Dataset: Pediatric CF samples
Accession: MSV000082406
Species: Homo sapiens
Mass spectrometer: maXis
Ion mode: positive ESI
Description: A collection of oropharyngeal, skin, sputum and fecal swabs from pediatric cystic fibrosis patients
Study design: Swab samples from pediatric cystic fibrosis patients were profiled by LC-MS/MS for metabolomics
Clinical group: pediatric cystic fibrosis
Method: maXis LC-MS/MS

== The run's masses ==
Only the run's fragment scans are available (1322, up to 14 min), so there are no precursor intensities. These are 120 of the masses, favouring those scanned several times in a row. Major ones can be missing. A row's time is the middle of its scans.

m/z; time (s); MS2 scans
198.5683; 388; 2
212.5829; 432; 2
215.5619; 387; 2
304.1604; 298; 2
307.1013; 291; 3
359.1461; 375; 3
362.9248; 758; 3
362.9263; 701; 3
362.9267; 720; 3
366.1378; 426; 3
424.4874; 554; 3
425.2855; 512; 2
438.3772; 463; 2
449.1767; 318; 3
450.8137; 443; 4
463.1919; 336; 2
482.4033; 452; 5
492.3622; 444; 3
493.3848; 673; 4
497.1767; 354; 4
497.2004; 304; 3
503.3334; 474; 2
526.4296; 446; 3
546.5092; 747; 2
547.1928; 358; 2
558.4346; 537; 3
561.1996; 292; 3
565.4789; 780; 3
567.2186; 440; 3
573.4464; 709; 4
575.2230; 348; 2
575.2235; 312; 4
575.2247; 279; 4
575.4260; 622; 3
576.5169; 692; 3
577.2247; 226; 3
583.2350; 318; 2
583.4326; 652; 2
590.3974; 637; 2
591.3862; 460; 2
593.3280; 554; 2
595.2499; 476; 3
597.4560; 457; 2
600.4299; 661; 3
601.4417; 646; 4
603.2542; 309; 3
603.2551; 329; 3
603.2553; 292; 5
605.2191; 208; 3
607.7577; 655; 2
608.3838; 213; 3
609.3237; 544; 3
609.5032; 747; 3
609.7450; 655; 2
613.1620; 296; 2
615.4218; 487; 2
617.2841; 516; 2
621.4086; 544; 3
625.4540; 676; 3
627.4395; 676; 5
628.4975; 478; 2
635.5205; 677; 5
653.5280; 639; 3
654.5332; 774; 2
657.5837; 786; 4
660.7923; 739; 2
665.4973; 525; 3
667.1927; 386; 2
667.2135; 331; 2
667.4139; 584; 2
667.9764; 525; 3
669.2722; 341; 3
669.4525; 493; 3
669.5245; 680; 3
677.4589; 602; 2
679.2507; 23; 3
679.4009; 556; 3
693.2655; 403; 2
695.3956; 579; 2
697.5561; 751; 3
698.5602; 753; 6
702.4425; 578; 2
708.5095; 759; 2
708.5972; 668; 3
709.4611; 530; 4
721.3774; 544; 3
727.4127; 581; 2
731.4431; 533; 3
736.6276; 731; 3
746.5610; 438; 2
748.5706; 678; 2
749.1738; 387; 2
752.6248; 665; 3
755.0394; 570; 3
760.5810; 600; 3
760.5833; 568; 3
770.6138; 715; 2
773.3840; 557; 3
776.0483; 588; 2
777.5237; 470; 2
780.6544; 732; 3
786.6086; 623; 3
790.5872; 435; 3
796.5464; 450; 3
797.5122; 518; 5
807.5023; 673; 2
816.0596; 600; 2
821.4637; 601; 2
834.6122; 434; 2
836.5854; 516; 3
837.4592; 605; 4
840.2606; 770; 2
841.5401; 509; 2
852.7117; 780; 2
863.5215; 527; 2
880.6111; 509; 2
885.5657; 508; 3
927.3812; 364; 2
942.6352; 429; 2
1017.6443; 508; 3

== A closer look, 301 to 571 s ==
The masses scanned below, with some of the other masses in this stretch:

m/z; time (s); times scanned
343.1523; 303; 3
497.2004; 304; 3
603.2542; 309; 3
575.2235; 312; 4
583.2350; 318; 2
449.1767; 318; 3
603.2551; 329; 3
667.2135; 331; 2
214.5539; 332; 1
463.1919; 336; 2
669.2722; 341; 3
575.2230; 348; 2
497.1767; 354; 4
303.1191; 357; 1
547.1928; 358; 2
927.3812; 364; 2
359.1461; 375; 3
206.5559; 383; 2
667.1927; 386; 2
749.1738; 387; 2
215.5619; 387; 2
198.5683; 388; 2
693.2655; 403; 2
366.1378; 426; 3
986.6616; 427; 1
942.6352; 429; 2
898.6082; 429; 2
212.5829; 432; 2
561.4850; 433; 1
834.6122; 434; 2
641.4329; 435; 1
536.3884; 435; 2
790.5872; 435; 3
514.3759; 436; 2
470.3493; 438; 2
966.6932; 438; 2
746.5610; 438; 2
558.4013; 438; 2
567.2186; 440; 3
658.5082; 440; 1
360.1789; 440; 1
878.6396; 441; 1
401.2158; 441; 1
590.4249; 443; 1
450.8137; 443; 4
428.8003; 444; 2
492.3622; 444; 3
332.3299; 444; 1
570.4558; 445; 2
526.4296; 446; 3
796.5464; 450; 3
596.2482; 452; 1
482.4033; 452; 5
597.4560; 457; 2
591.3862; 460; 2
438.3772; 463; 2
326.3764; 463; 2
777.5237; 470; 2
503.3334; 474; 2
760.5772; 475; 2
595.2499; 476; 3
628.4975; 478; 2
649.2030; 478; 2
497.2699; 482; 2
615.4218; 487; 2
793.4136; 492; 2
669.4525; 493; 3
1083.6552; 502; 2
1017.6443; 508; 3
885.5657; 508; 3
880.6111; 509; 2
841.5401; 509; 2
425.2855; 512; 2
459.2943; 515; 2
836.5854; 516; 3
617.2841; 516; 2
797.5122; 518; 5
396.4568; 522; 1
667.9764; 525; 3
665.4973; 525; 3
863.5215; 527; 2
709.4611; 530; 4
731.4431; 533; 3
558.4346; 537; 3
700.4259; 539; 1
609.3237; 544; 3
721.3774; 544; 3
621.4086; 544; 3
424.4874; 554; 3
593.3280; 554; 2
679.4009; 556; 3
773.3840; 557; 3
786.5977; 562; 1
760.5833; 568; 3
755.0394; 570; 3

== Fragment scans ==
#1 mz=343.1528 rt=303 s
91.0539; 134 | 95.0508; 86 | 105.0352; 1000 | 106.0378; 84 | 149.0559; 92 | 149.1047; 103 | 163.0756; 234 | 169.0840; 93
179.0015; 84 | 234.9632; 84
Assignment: Ion formula probably C20H23O5+. Much of the strong signal is not assigned to this ion.

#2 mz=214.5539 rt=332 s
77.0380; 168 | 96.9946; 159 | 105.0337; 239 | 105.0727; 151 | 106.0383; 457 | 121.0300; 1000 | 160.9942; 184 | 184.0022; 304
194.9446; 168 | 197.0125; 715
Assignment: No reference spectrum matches. Formula: undetermined.

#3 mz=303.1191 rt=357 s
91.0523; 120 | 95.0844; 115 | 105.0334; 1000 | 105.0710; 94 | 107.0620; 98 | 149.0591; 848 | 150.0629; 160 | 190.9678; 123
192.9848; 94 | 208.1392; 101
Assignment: C15H20NaO5+; most likely C15H20O5 as [M+Na]+. No structure assigned.
Possible structures for C15H20O5 [M+Na]+ (probability): 20% 2-[2-(prop-2-enoxymethoxy)ethoxy]ethyl benzoate, C=CCOCOCCOCCOC(=O)c1ccccc1 | 12% 2-[2-(2-ethenoxyethoxy)ethoxy]ethyl benzoate, C=COCCOCCOCCOC(=O)c1ccccc1 | 4% CC1COC(COCCOC(=O)c2ccccc2)CO1 (in silico) | 64% not listed
Assigned peaks: 149.0591 C9H9O2+ | 105.0334 C7H5O+ | 95.0844 C7H11+

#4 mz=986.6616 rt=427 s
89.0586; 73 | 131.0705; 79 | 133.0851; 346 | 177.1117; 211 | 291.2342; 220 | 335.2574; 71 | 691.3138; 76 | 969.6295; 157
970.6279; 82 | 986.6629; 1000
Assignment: Ion formula probably C49H96NO18+.
Assigned peaks: 986.6629 C49H96NO18+ (precursor) | 970.6279 C48H92NO18+ loss of CH4 | 969.6295 C49H93O18+ loss of NH3 | 335.2574 C21H35O3+ | 177.1117 C8H17O4+ | 133.0851 C6H13O3+ | 131.0705 C6H11O3+ | 89.0586 C4H9O2+

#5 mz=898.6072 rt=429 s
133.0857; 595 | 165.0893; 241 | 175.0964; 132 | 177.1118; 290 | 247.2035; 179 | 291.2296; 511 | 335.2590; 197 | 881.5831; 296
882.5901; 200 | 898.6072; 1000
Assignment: Ion formula probably C45H88NO16+. This scan alone may not settle the call.
Assigned peaks: 898.6072 C45H88NO16+ (precursor) | 881.5831 C45H85O16+ loss of NH3 | 335.2590 C24H33N+• | 291.2296 C19H31O2+ | 177.1118 C8H17O4+ | 175.0964 C8H15O4+ | 133.0857 C6H13O3+

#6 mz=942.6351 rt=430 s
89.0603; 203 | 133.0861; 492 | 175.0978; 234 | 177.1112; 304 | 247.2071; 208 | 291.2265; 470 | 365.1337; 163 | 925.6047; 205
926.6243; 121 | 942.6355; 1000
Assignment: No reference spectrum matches. Formula: undetermined. Fragments with one fitting formula: 133.0861 C6H13O3+, 89.0603 C4H9O2+. Possible markers: 133.0861 (polyethylene glycol unit), 89.0603 (polyethylene glycol unit).

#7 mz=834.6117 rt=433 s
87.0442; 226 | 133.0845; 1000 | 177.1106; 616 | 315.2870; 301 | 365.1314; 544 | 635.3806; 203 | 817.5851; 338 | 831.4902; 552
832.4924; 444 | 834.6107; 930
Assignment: Ion formula probably C41H88NO15+. This scan alone may not settle the call.

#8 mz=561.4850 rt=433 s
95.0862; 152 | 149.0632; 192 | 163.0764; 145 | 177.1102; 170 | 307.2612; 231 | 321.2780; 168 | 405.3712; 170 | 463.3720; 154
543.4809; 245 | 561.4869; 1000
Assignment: Ion formula probably C36H65O4+.

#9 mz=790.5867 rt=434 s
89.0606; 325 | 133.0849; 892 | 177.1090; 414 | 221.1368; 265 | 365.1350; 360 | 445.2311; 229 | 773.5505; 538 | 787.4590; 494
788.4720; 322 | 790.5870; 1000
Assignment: Ion formula probably C39H84NO14+. This scan alone may not settle the call.

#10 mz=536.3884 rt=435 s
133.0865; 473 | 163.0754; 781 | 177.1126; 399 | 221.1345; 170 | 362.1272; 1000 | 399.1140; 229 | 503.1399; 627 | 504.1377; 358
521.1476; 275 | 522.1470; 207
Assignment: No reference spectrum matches. Formula: undetermined.

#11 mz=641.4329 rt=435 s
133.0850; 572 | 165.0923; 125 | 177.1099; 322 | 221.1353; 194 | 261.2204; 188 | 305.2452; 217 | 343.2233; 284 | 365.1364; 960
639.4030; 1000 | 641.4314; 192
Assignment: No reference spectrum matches. Formula: undetermined.

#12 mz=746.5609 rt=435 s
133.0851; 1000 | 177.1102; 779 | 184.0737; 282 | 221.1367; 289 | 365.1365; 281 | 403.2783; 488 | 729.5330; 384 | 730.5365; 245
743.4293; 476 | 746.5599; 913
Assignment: Ion formula probably C37H80NO13+. This scan alone may not settle the call.

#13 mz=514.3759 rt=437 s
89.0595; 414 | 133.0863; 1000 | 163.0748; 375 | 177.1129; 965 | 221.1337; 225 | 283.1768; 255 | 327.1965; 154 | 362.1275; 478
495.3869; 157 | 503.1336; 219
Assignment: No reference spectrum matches. Formula: undetermined. Fragments with one fitting formula: 133.0863 C6H13O3+, 89.0595 C4H9O2+. Possible markers: 133.0863 (polyethylene glycol unit), 89.0595 (polyethylene glycol unit).

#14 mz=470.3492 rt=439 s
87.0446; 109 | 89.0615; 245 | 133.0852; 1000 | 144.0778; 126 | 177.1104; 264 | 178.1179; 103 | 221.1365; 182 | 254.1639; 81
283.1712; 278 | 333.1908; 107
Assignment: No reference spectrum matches. Formula: undetermined. Fragments with one fitting formula: 87.0446 C4H7O2+.

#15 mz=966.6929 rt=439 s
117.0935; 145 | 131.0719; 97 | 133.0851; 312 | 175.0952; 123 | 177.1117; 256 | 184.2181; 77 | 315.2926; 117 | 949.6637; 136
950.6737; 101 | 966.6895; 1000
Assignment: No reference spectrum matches. Formula: undetermined. Precursor loses NH3 to 949.6637.

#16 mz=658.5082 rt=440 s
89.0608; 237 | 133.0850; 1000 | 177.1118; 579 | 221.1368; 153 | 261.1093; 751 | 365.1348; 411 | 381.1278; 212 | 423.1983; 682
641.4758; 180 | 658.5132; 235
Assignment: C33H72NO11+; most likely C33H68O11 as [M+NH4]+. No structure assigned.

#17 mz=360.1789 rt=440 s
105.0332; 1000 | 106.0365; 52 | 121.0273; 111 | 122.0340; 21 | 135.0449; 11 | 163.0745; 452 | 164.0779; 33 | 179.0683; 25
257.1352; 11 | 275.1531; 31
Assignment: [M+NH4]+ of C20H22O5; probably Di(propylene glycol) dibenzoate, CC(COCC(C)OC(=O)c1ccccc1)OC(=O)c1ccccc1 or a near isomer.
Possible structures for C20H22O5 [M+NH4]+ (probability): 39% Di(propylene glycol) dibenzoate, CC(COCC(C)OC(=O)c1ccccc1)OC(=O)c1ccccc1 | 14% 2-(2-benzoyloxypropoxy)propyl benzoate, CC(COC(=O)c1ccccc1)OCC(C)OC(=O)c1ccccc1 | 6% 2-(1-benzoyloxypropan-2-yloxy)propyl benzoate, CC(COC(=O)c1ccccc1)OC(C)COC(=O)c1ccccc1 | 4% 3-(3-benzoyloxypropoxy)propyl benzoate, O=C(OCCCOCCCOC(=O)c1ccccc1)c1ccccc1 | 37% not listed
Assigned peaks: 163.0745 C10H11O2+ | 121.0273 C7H5O2+ | 105.0332 C7H5O+

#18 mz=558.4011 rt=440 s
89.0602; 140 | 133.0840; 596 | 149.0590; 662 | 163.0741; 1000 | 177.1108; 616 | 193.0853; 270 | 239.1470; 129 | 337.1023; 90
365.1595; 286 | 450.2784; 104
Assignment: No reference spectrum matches. Formula: undetermined. Fragments with one fitting formula: 89.0602 C4H9O2+.

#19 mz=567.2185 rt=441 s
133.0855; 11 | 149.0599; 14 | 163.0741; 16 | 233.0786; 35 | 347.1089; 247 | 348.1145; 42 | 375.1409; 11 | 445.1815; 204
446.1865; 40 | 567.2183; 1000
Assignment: C29H36NaO10+; most likely C29H36O10 as [M+Na]+. No structure assigned.
Assigned peaks: 567.2183 C29H36NaO10+ (precursor) | 445.1815 C22H30NaO8+ | 347.1089 C16H20NaO7+ | 233.0786 C11H14NaO4+ | 163.0741 C10H11O2+ | 149.0599 C9H9O2+ | 133.0855 C6H13O3+

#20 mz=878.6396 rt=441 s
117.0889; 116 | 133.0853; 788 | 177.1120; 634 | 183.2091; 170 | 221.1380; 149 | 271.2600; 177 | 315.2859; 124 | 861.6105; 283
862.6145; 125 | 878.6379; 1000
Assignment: C43H92NO16+; most likely C43H88O16 as [M+NH4]+. No structure assigned.
Possible structures for C43H88O16 [M+NH4]+ (probability): 42% CCCCCCCCCCCCCOCCOCCOCCOCCOCCOCCOCCOCCOCCOCCOCCOCCOCCOCCOCCO | 7% CC(C)CCCCCCCCCCOCCOCCOCCOCCOCCOCCOCCOCCOCCOCCOCCOCCOCCOCCOCCO | 51% not listed
Assigned peaks: 878.6379 C43H92NO16+ (precursor) | 861.6105 C43H89O16+ loss of NH3 | 221.1380 C10H21O5+ | 177.1120 C8H17O4+ | 133.0853 C6H13O3+

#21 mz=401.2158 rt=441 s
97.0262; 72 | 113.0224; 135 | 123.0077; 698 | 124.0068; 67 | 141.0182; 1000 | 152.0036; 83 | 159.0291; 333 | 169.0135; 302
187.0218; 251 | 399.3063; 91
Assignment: C20H33O8+; most likely C20H32O8 as [M+H]+. No structure assigned.
Assigned peaks: 169.0135 C7H5O5+ | 159.0291 C6H7O5+ | 141.0182 C6H5O4+ | 113.0224 C5H5O3+

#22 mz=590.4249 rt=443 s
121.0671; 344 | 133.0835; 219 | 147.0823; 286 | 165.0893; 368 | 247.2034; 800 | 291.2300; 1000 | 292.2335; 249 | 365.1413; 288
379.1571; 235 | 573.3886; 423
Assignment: The ion is C31H60NO9+. This scan alone may not settle the call.

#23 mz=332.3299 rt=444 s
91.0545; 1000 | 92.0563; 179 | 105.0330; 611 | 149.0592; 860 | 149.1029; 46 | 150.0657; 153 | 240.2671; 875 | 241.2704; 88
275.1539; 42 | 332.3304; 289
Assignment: [M]+ of C23H42N; probably Benzyl-dimethyl-tetradecylammonium, CCCCCCCCCCCCCC[N+](C)(C)Cc1ccccc1 or a near isomer. This scan alone may not settle the call.
Assigned peaks: 332.3304 C23H42N+ (precursor) | 240.2671 C16H34N+ loss of C7H8 | 91.0545 C7H7+

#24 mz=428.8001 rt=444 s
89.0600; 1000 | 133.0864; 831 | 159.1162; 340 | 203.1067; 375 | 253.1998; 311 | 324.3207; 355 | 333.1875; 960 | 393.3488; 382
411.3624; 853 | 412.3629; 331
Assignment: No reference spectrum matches. Formula: undetermined. Fragments with one fitting formula: 159.1162 C12H15+, 89.0600 C4H9O2+. Possible markers: 89.0600 (polyethylene glycol unit).

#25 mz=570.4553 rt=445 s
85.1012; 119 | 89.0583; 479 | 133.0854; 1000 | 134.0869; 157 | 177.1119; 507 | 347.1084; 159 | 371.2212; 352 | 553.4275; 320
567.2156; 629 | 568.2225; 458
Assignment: Ion formula probably C29H64NO9+. This scan alone may not settle the call.

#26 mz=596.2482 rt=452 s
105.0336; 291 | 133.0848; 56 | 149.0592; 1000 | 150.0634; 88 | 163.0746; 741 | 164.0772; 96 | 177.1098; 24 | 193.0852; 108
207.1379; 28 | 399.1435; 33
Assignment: C32H38NO10+; most likely C32H34O10 as [M+NH4]+. No structure assigned.
Assigned peaks: 193.0852 C11H13O3+ | 163.0746 C10H11O2+ | 149.0592 C9H9O2+ | 133.0848 C6H13O3+ | 105.0336 C7H5O+

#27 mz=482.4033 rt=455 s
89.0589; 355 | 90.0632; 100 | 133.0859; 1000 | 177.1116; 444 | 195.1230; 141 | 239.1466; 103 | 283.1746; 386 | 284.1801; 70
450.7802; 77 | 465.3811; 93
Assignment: C25H56NO7+; most likely C25H52O7 as [M+NH4]+. No structure assigned. Class: Organooxygen compounds.
Possible structures for C25H52O7 [M+NH4]+ (probability): 50% CCCCCCCCCCCCCOCCOCCOCCOCCOCCOCCO | 50% not listed
Assigned peaks: 283.1746 C12H27O7+ | 195.1230 C8H19O5+

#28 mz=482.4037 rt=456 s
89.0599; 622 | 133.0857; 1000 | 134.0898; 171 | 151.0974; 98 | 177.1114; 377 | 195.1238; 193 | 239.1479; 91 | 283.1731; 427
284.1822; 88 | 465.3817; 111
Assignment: C25H56NO7+; most likely C25H52O7 as [M+NH4]+. No structure assigned. Class: Organooxygen compounds.
Possible structures for C25H52O7 [M+NH4]+ (probability): 50% CCCCCCCCCCCCCOCCOCCOCCOCCOCCOCCO | 50% not listed
Assigned peaks: 283.1731 C12H27O7+ | 239.1479 C10H23O6+

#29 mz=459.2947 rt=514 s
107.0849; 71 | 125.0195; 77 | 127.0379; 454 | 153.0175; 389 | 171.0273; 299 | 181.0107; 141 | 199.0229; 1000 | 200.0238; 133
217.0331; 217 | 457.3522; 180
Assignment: C24H43O8+; most likely C24H42O8 as [M+H]+. No structure assigned.
Possible structures for C24H42O8 [M+H]+ (probability): 9% tetrabutyl butane-1,2,3,4-tetracarboxylate, CCCCOC(=O)CC(C(=O)OCCCC)C(CC(=O)OCCCC)C(=O)OCCCC | 4% tetrakis(2-methylpropyl) butane-1,2,3,4-tetracarboxylate, CC(C)COC(=O)CC(C(=O)OCC(C)C)C(CC(=O)OCC(C)C)C(=O)OCC(C)C | 87% not listed
Assigned peaks: 217.0331 C8H9O7+ | 199.0229 C8H7O6+ | 171.0273 C7H7O5+ | 153.0175 C7H5O4+ | 127.0379 C6H7O3+ | 107.0849 C8H11+

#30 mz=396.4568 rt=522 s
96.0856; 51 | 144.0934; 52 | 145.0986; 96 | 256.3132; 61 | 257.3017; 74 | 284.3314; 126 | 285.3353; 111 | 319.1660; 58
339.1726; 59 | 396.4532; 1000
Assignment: Ion formula probably C27H58N+. This scan alone may not settle the call.

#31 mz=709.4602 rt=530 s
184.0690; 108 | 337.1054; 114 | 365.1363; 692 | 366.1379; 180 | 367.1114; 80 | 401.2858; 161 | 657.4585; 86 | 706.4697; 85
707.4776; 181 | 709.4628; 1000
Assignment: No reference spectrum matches. Formula: undetermined.

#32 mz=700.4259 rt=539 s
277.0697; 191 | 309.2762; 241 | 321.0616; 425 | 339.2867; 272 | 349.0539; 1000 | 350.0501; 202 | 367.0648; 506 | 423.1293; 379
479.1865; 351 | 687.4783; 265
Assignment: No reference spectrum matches. Formula: undetermined.

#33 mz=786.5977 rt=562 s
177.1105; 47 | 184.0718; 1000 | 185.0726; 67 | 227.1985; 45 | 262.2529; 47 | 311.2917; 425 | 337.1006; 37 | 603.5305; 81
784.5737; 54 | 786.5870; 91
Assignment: The ion is C44H85NO8P+.
Assigned peaks: 603.5305 C39H71O4+ | 262.2529 C18H32N+

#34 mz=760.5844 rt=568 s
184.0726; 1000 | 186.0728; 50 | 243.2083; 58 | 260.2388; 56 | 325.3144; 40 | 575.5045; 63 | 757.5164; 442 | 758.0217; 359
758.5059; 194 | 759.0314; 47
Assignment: Fragments are those of a phosphatidylcholine. Mass fits PC 34:1, C42H82NO8P, as [M+H]+. Only the total of carbons and double bonds is known.
Assigned peaks: 184.0726 C5H15NO4P+

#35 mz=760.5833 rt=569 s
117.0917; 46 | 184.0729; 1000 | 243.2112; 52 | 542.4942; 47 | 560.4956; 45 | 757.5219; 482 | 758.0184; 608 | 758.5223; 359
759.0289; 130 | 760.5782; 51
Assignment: Fragments are those of a phosphatidylcholine. Mass fits PC 34:1, C42H82NO8P, as [M+H]+.
Assigned peaks: 760.5782 C42H83NO8P+ (precursor) | 243.2112 C18H27+ | 184.0729 C5H15NO4P+

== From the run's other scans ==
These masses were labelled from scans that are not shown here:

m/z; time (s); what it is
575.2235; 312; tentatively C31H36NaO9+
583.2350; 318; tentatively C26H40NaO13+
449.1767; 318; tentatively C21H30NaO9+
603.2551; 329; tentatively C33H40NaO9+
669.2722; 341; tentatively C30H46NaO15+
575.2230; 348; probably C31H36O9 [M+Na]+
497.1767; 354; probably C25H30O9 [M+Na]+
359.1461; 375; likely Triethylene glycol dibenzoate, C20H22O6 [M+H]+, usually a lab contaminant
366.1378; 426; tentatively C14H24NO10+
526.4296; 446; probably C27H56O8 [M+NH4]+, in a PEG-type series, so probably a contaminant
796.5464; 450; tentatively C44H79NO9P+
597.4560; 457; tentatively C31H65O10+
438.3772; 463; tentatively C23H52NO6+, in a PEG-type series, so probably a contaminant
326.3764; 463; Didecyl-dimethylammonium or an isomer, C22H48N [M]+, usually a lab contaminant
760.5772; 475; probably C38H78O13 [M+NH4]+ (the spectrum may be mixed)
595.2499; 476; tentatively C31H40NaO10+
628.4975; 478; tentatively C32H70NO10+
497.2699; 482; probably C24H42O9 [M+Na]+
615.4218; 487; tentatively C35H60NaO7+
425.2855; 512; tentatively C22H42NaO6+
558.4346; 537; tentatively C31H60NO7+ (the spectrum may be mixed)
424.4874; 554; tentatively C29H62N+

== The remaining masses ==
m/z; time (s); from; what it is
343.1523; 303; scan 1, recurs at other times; tentatively C20H23O5+ (the spectrum may be mixed) (perhaps background, or a peak's tail)
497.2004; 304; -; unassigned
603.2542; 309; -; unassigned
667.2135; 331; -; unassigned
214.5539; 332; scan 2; unassigned
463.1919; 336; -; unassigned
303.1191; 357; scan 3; probably C15H20O5 [M+Na]+
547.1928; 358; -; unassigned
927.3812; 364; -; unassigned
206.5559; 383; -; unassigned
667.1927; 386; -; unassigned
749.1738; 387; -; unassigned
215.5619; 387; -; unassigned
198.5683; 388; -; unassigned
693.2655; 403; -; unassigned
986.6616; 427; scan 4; tentatively C49H96NO18+
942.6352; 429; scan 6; unassigned
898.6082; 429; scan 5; tentatively C45H88NO16+
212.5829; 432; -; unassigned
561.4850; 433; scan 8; tentatively C36H65O4+
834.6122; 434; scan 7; tentatively C41H88NO15+
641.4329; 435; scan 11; unassigned
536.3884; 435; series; probably an ethoxylated polymer, in a series 44.026 Da apart in neutral mass
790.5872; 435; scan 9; tentatively C39H84NO14+
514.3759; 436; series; probably an ethoxylated polymer, in a series 44.026 Da apart in neutral mass
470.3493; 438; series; probably an ethoxylated polymer, in a series 44.026 Da apart in neutral mass
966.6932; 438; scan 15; unassigned
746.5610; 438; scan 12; tentatively C37H80NO13+
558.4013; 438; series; probably an ethoxylated polymer, in a series 44.026 Da apart in neutral mass
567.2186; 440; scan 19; probably C29H36O10 [M+Na]+
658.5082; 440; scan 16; probably C33H68O11 [M+NH4]+, in a PEG-type series, so probably a contaminant
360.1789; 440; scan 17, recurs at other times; likely Di(propylene glycol) dibenzoate or an isomer, C20H22O5 [M+NH4]+, usually a lab contaminant (perhaps background, or a peak's tail)
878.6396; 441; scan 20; probably C43H88O16 [M+NH4]+
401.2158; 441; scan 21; probably C20H32O8 [M+H]+
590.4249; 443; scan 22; probably C31H60NO9+
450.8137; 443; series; probably an ethoxylated polymer, in a series 44.026 Da apart in neutral mass
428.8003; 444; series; probably an ethoxylated polymer, in a series 44.026 Da apart in neutral mass
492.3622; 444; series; probably an ethoxylated polymer, in a series 44.026 Da apart in neutral mass
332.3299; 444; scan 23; likely Benzyl-dimethyl-tetradecylammonium or an isomer, C23H42N [M]+, usually a lab contaminant
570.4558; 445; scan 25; tentatively C29H64NO9+, in a PEG-type series, so probably a contaminant
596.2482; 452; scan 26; probably C32H34O10 [M+NH4]+
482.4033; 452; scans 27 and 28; probably C25H52O7 [M+NH4]+, in a PEG-type series, so probably a contaminant
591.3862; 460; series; probably an ethoxylated polymer, in a series 44.026 Da apart in neutral mass
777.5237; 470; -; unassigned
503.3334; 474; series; probably an ethoxylated polymer, in a series 44.026 Da apart in neutral mass
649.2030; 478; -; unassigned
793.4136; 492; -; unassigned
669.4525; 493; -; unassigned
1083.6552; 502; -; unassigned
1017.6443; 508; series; probably an ethoxylated polymer, in a series 44.026 Da apart in neutral mass
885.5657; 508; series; probably an ethoxylated polymer, in a series 44.026 Da apart in neutral mass
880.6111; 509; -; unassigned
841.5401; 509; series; probably an ethoxylated polymer, in a series 44.026 Da apart in neutral mass
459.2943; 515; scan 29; probably C24H42O8 [M+H]+
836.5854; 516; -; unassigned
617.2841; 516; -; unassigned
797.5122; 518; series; probably an ethoxylated polymer, in a series 44.026 Da apart in neutral mass
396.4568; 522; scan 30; tentatively C27H58N+
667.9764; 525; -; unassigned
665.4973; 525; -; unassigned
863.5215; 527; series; probably an ethoxylated polymer, in a series 44.026 Da apart in neutral mass
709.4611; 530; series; probably an ethoxylated polymer, in a series 44.026 Da apart in neutral mass
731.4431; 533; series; probably an ethoxylated polymer, in a series 44.026 Da apart in neutral mass
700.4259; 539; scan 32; unassigned
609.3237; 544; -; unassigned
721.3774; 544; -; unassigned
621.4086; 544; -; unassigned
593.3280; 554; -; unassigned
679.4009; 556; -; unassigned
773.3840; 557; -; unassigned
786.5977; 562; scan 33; C44H85NO8P+
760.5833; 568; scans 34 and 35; PC 34:1, C42H82NO8P [M+H]+
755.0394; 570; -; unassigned